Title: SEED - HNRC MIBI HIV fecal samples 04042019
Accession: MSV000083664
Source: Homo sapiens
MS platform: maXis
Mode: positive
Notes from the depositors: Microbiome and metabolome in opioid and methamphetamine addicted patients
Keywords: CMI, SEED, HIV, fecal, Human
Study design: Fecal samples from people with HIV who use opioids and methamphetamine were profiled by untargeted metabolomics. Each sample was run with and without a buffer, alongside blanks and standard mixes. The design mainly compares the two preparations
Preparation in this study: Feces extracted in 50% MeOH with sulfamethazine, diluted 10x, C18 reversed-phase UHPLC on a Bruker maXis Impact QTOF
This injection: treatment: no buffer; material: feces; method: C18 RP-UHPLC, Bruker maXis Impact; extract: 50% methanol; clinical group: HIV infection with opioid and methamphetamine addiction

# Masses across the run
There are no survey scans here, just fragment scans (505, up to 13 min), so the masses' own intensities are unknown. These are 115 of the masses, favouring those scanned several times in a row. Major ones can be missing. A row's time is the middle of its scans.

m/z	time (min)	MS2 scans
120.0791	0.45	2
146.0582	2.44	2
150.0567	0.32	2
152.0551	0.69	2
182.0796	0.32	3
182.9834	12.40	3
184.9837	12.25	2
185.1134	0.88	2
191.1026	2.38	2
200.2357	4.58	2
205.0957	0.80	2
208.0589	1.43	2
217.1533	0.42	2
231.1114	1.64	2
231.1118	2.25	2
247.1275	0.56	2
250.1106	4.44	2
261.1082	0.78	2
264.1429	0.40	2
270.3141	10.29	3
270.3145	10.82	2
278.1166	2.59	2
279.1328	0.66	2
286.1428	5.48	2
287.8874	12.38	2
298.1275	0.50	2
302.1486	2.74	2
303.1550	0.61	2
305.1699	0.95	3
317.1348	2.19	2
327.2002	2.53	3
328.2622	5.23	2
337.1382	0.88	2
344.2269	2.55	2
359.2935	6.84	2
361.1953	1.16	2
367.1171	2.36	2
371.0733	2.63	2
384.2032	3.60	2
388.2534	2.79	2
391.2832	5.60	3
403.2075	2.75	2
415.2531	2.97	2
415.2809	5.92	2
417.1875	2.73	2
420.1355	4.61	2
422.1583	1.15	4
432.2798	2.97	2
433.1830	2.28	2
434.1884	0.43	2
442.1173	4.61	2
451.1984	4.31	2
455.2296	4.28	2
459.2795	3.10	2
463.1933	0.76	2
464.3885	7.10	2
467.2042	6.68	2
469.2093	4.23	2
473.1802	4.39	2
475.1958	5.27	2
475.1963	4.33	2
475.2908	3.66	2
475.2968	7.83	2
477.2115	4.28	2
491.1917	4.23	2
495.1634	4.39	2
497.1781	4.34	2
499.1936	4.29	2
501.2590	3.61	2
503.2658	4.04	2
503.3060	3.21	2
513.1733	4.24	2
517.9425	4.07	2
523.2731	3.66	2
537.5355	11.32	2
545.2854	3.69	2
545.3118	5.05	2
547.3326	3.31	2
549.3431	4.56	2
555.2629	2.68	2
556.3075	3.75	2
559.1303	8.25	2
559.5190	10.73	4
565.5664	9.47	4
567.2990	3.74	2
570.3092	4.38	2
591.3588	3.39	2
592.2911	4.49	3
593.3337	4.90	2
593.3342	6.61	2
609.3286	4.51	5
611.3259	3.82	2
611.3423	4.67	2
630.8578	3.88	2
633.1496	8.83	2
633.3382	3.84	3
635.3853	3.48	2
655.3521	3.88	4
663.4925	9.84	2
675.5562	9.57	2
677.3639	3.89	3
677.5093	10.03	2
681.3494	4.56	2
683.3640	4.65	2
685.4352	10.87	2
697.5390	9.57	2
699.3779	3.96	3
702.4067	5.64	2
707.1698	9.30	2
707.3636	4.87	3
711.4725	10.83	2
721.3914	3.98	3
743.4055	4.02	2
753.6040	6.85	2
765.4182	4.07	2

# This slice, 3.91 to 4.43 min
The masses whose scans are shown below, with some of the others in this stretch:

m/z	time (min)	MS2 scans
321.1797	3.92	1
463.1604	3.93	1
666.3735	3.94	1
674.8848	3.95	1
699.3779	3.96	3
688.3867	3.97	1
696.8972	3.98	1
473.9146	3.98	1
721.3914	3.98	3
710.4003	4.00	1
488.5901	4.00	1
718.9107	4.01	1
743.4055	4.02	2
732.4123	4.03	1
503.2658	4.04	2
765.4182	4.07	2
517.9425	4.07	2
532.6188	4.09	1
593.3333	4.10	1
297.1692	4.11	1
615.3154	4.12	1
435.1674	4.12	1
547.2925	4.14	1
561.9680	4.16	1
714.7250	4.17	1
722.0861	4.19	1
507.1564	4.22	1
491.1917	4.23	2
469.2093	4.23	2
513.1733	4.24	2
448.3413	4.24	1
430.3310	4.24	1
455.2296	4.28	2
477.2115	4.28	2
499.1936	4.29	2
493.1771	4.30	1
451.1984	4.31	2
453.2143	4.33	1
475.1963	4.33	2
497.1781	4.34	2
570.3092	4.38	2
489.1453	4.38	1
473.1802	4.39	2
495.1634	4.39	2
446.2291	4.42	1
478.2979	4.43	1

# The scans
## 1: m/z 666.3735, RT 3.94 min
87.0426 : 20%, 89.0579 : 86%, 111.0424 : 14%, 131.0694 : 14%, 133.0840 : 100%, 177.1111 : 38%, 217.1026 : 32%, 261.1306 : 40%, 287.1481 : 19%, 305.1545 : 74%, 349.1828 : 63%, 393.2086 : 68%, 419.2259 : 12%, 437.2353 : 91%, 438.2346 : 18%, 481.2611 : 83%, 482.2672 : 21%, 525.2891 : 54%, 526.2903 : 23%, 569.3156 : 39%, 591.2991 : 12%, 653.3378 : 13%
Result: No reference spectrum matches. Tentative formulas, best first: C35H57NO9P+ 0.12. Low-mass fragments fit 89.0579 C4H9O2+, 87.0426 C4H7O2+. Often a marker: 89.0579 (polyethylene glycol unit); isomers are possible.

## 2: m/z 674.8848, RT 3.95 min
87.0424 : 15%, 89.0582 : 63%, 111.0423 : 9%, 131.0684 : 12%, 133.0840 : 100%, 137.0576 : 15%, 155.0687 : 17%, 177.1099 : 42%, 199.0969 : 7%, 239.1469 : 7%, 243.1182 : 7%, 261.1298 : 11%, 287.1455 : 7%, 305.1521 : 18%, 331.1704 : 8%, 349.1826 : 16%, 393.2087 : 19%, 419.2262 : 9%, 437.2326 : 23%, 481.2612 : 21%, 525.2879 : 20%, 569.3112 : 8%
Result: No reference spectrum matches. No formula scored well. Low-mass fragments fit 89.0582 C4H9O2+, 87.0424 C4H7O2+. Often a marker: 89.0582 (polyethylene glycol unit); isomers are possible.

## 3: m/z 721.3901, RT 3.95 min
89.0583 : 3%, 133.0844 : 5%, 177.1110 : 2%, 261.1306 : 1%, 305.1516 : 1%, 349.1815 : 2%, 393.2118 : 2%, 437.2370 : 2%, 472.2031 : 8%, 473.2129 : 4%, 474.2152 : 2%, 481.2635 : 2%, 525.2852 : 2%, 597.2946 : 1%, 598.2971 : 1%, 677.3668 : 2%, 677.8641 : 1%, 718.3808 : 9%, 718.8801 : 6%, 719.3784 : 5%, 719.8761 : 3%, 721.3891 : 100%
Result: Ion formula probably C43H53N4O6+. A better scan would help confirm this.
Assigned peaks: 305.1516 C21H21O2+ | 349.1815 C17H25N4O4+ | 472.2031 C29H30NO5+ | 677.3668 C41H49N4O5+ | 721.3891 C43H53N4O6+ (precursor)

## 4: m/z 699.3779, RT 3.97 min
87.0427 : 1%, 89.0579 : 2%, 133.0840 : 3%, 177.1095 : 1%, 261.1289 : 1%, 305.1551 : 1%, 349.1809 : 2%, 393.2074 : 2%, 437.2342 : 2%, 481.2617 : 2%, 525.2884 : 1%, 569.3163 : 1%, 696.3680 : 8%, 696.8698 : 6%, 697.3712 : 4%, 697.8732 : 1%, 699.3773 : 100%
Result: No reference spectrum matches. No formula scored well. Low-mass fragments fit 89.0579 C4H9O2+, 87.0427 C4H7O2+. Often a marker: 89.0579 (polyethylene glycol unit); isomers are possible.

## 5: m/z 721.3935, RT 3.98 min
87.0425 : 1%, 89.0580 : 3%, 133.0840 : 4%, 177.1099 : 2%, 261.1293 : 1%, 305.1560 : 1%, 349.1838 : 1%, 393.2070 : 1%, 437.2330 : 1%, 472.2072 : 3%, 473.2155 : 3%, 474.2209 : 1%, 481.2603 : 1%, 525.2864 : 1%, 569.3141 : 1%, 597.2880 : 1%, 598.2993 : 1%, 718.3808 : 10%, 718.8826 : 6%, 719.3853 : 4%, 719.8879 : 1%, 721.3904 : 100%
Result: Ion formula probably C43H53N4O6+. A better scan would help confirm this.

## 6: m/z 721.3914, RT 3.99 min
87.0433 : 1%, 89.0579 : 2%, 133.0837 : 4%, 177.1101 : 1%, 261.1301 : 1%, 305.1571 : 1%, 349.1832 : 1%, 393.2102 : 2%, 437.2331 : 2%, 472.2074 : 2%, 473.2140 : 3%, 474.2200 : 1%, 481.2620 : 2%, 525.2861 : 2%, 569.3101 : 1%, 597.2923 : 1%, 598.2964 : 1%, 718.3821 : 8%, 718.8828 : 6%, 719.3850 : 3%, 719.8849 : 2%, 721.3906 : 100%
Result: Ion formula probably C43H53N4O6+. A better scan would help confirm this.
Assigned peaks: 87.0433 C4H7O2+ | 305.1571 C15H21N4O3+ | 349.1832 C17H25N4O4+ | 472.2074 C29H30NO5+

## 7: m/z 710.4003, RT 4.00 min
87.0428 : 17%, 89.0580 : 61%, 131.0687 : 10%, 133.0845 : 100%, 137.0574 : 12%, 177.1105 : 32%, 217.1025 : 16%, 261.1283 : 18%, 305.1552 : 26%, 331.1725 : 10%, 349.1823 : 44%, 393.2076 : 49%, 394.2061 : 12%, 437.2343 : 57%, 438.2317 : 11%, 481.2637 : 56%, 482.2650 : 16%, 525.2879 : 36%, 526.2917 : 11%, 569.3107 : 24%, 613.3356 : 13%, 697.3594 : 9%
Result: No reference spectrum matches. No formula scored well. Low-mass fragments fit 89.0580 C4H9O2+, 87.0428 C4H7O2+. Often a marker: 89.0580 (polyethylene glycol unit); isomers are possible.

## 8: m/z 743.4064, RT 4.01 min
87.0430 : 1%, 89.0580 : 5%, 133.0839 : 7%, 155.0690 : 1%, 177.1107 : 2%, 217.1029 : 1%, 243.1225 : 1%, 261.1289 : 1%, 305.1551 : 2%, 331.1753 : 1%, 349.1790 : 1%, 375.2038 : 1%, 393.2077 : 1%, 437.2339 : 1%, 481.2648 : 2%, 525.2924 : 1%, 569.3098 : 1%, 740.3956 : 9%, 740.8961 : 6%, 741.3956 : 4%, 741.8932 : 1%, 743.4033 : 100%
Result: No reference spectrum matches. No formula scored well. Low-mass fragments fit 89.0580 C4H9O2+, 87.0430 C4H7O2+. Often a marker: 89.0580 (polyethylene glycol unit); isomers are possible.

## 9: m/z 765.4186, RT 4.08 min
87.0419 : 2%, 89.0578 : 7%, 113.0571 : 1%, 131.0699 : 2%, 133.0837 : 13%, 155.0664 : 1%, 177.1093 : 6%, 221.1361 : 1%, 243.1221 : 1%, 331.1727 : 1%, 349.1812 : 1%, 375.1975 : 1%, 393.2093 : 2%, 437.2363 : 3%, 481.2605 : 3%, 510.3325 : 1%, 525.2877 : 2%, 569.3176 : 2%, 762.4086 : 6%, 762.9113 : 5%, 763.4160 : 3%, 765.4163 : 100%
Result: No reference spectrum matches. No formula scored well. Low-mass fragments fit 89.0578 C4H9O2+, 87.0419 C4H7O2+. Often a marker: 89.0578 (polyethylene glycol unit); isomers are possible.

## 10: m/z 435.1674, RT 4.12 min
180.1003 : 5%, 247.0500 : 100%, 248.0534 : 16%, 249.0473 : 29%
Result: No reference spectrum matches. Tentative formulas, best first: C20H27N4O5S+ 0.09.

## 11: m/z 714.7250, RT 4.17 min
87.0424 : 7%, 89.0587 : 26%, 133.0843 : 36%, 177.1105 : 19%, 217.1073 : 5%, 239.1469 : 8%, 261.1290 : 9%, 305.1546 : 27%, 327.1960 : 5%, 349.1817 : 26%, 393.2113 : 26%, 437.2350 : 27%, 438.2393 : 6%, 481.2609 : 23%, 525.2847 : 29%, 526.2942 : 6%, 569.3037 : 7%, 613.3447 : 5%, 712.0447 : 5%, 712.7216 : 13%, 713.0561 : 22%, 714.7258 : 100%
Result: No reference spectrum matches. No formula scored well. Low-mass fragments fit 89.0587 C4H9O2+, 87.0424 C4H7O2+. Often a marker: 89.0587 (polyethylene glycol unit); isomers are possible.

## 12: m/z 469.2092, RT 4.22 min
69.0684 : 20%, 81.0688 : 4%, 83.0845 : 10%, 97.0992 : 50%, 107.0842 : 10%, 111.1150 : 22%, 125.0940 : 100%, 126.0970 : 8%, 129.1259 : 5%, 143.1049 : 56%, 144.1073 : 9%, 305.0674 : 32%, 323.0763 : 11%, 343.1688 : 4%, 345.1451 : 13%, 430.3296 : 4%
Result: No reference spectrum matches. No formula scored well. Low-mass fragments fit 111.1150 C8H15+, 97.0992 C7H13+, 83.0845 C6H11+, 69.0684 C5H9+.

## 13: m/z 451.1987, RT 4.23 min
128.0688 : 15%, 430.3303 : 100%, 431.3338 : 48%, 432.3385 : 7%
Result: Ion formula probably C20H35O9S+. Another ion of the same compound would help confirm this. Much of the strong signal is not assigned to this ion.

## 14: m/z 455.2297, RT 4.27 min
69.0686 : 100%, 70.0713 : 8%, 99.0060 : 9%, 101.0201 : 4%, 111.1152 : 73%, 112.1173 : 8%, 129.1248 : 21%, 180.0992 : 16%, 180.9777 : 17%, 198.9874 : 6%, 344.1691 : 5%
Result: Ion formula probably C20H39O9S+. Another ion of the same compound would help confirm this.
Assigned peaks: 69.0686 C5H9+ | 99.0060 C4H3O3+ | 111.1152 C8H15+ | 129.1248 C8H17O+ | 180.9777 C4H5O6S+ | 198.9874 C4H7O7S+

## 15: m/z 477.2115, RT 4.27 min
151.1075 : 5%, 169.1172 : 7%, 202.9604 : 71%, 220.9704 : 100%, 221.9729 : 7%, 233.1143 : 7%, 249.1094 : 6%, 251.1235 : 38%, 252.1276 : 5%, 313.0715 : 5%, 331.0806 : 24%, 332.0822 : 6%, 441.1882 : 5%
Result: Ion C20H38NaO9S+, likely [M+Na]+ of C20H38O9S; structure open. A better scan would help confirm this.
Assigned peaks: 151.1075 C8H16NaO+ | 169.1172 C8H18NaO2+ | 331.0806 C12H20NaO7S+

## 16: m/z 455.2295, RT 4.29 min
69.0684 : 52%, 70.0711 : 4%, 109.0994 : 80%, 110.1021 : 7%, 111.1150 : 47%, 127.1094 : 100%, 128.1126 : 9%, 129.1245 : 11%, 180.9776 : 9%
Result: Appears at about the same time as scan 15, and the two masses fit one molecule, C20H38O9S, as [M+Na]+ there and [M+H]+ here. So this ion is probably C20H39O9S+.
Assigned peaks: 69.0684 C5H9+ | 109.0994 C8H13+ | 111.1150 C8H15+ | 127.1094 C8H15O+ | 129.1245 C8H17O+ | 180.9776 C4H5O6S+

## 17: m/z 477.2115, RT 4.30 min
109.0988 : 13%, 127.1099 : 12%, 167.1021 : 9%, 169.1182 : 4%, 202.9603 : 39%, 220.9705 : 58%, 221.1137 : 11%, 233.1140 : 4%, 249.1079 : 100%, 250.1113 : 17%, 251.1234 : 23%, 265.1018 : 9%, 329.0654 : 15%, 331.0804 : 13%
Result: Ion C20H38NaO9S+, likely [M+Na]+ of C20H38O9S; structure open. Class: Fatty Acyls. A better scan would help confirm this.
Assigned peaks: 127.1099 C8H15O+ | 167.1021 C8H16NaO2+ | 169.1182 C8H18NaO2+ | 331.0804 C12H20NaO7S+

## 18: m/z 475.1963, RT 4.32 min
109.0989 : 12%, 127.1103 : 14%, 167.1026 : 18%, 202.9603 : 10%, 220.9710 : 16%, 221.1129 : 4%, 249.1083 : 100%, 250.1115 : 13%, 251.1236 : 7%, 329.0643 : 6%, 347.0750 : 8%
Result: Ion formula probably C20H36NaO9S+.
Assigned peaks: 127.1103 C8H15O+ | 167.1026 C8H16NaO2+ | 329.0643 C12H18NaO7S+ | 347.0750 C12H20NaO8S+

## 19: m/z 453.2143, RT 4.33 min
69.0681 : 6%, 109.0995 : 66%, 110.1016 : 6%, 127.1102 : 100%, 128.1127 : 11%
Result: Ion formula probably C20H37O9S+. Another ion of the same compound would help confirm this.
Assigned peaks: 69.0681 C5H9+ | 109.0995 C8H13+ | 127.1102 C8H15O+

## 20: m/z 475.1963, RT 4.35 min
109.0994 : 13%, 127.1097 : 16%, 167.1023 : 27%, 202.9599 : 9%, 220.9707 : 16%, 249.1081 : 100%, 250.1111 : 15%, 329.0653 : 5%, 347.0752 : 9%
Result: Ion formula probably C20H36NaO9S+.
Assigned peaks: 109.0994 C8H13+ | 127.1097 C8H15O+ | 167.1023 C8H16NaO2+ | 202.9599 C4H4NaO6S+ | 329.0653 C12H18NaO7S+ | 347.0752 C12H20NaO8S+

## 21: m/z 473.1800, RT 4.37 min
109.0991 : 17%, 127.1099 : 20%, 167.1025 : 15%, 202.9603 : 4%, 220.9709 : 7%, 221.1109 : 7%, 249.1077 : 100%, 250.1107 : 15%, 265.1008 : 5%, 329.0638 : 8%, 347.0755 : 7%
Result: Ion C20H34NaO9S+, likely [M+Na]+ of C20H34O9S; structure open.
Assigned peaks: 127.1099 C8H15O+ | 167.1025 C8H16NaO2+ | 221.1109 C11H18NaO3+ | 265.1008 C12H18NaO5+ | 329.0638 C12H18NaO7S+
Possible structures for C20H34O9S [M+Na]+ (probability): 11% 1,4-bis(2-acetylhexoxy)-1,4-dioxobutane-2-sulfonic acid, CCCCC(COC(=O)CC(C(=O)OCC(CCCC)C(C)=O)S(=O)(=O)O)C(C)=O | 6% 1,4-bis(2-ethylhexanoyloxy)-1,4-dioxobutane-2-sulfonic acid, CCCCC(CC)C(=O)OC(=O)CC(C(=O)OC(=O)C(CC)CCCC)S(=O)(=O)O | 3% CCCCCCCC(=O)OC(=O)CC(C(=O)OC(=O)CCCCCCC)S(=O)(=O)O (in silico) | 80% none of these

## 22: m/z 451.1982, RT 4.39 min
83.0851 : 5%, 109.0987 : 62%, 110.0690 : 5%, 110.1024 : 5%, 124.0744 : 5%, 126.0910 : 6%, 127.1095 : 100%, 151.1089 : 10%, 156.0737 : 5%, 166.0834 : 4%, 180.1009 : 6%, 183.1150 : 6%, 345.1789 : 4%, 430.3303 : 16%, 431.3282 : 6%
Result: Comes out with scan 21, and together they fit one molecule, C20H34O9S, as [M+Na]+ there and [M+H]+ here. So this ion is probably C20H35O9S+.
Assigned peaks: 83.0851 C6H11+ | 109.0987 C8H13+ | 127.1095 C8H15O+ | 151.1089 C10H15O+ | 183.1150 C14H15+

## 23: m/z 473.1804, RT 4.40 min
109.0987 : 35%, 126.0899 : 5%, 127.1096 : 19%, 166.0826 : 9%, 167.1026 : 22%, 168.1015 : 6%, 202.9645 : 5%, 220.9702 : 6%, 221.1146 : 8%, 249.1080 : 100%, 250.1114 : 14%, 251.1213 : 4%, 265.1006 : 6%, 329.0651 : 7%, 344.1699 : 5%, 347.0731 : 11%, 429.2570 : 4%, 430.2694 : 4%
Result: Ion C20H34NaO9S+, likely [M+Na]+ of C20H34O9S; structure open.
Assigned peaks: 127.1096 C8H15O+ | 167.1026 C8H16NaO2+ | 251.1213 C12H20NaO4+ | 265.1006 C12H18NaO5+ | 329.0651 C12H18NaO7S+
Possible structures for C20H34O9S [M+Na]+ (probability): 11% 1,4-bis(2-acetylhexoxy)-1,4-dioxobutane-2-sulfonic acid, CCCCC(COC(=O)CC(C(=O)OCC(CCCC)C(C)=O)S(=O)(=O)O)C(C)=O | 6% 1,4-bis(2-ethylhexanoyloxy)-1,4-dioxobutane-2-sulfonic acid, CCCCC(CC)C(=O)OC(=O)CC(C(=O)OC(=O)C(CC)CCCC)S(=O)(=O)O | 3% CCCCCCCC(=O)OC(=O)CC(C(=O)OC(=O)CCCCCCC)S(=O)(=O)O (in silico) | 80% none of these

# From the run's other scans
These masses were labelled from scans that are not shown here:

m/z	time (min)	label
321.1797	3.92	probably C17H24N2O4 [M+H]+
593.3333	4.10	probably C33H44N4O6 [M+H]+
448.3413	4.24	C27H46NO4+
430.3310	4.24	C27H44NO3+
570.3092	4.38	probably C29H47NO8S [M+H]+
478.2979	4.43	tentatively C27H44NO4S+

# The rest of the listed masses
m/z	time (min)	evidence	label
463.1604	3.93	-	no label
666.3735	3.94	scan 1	no label
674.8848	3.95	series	probably an ethoxylated polymer, one of a series 44.026 Da apart in neutral mass
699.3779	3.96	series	probably an ethoxylated polymer, one of a series 44.026 Da apart in neutral mass
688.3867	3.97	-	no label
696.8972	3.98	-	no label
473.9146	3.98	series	probably an ethoxylated polymer, one of a series 44.026 Da apart in neutral mass
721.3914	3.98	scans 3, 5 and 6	tentatively C43H53N4O6+
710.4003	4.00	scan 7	no label
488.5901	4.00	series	probably an ethoxylated polymer, one of a series 44.026 Da apart in neutral mass
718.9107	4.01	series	probably an ethoxylated polymer, one of a series 44.026 Da apart in neutral mass
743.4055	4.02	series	probably an ethoxylated polymer, one of a series 44.026 Da apart in neutral mass
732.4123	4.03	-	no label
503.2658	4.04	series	probably an ethoxylated polymer, one of a series 44.026 Da apart in neutral mass
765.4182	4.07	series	probably an ethoxylated polymer, one of a series 44.026 Da apart in neutral mass
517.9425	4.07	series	probably an ethoxylated polymer, one of a series 44.026 Da apart in neutral mass
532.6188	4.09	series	probably an ethoxylated polymer, one of a series 44.026 Da apart in neutral mass
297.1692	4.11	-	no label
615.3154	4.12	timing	probably [M+Na]+ of the molecule that gives 593.3333 (C33H44N4O6)
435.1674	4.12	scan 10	no label
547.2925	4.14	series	probably an ethoxylated polymer, one of a series 44.026 Da apart in neutral mass
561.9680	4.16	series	probably an ethoxylated polymer, one of a series 44.026 Da apart in neutral mass
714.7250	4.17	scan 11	no label
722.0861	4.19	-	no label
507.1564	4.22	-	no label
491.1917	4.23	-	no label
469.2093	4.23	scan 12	no label
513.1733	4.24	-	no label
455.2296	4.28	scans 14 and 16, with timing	probably [M+H]+ of the molecule that gives 477.2115 (C20H38O9S)
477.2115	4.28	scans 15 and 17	probably C20H38O9S [M+Na]+
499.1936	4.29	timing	probably [M+2Na-H]+ of the molecule that gives 477.2115 (C20H38O9S)
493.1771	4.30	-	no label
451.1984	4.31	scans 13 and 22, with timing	probably [M+H]+ of the molecule that gives 473.1802 (C20H34O9S)
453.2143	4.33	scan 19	tentatively C20H37O9S+
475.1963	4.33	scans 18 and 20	tentatively C20H36NaO9S+
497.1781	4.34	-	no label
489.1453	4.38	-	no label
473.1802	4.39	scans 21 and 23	probably C20H34O9S [M+Na]+
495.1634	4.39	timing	probably [M+2Na-H]+ of the molecule that gives 473.1802 (C20H34O9S)
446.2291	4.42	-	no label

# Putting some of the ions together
- At 4.10 min, 2 masses probably come from one molecule, C33H44N4O6: 593.3333 [M+H]+ and 615.3154 [M+Na]+.
- At 4.28 min, 3 masses probably come from one molecule, C20H38O9S: 477.2115 [M+Na]+, 455.2296 [M+H]+ and 499.1936 [M+2Na-H]+.
- At 4.39 min, 3 masses probably come from one molecule, C20H34O9S: 473.1802 [M+Na]+, 451.1984 [M+H]+ and 495.1634 [M+2Na-H]+.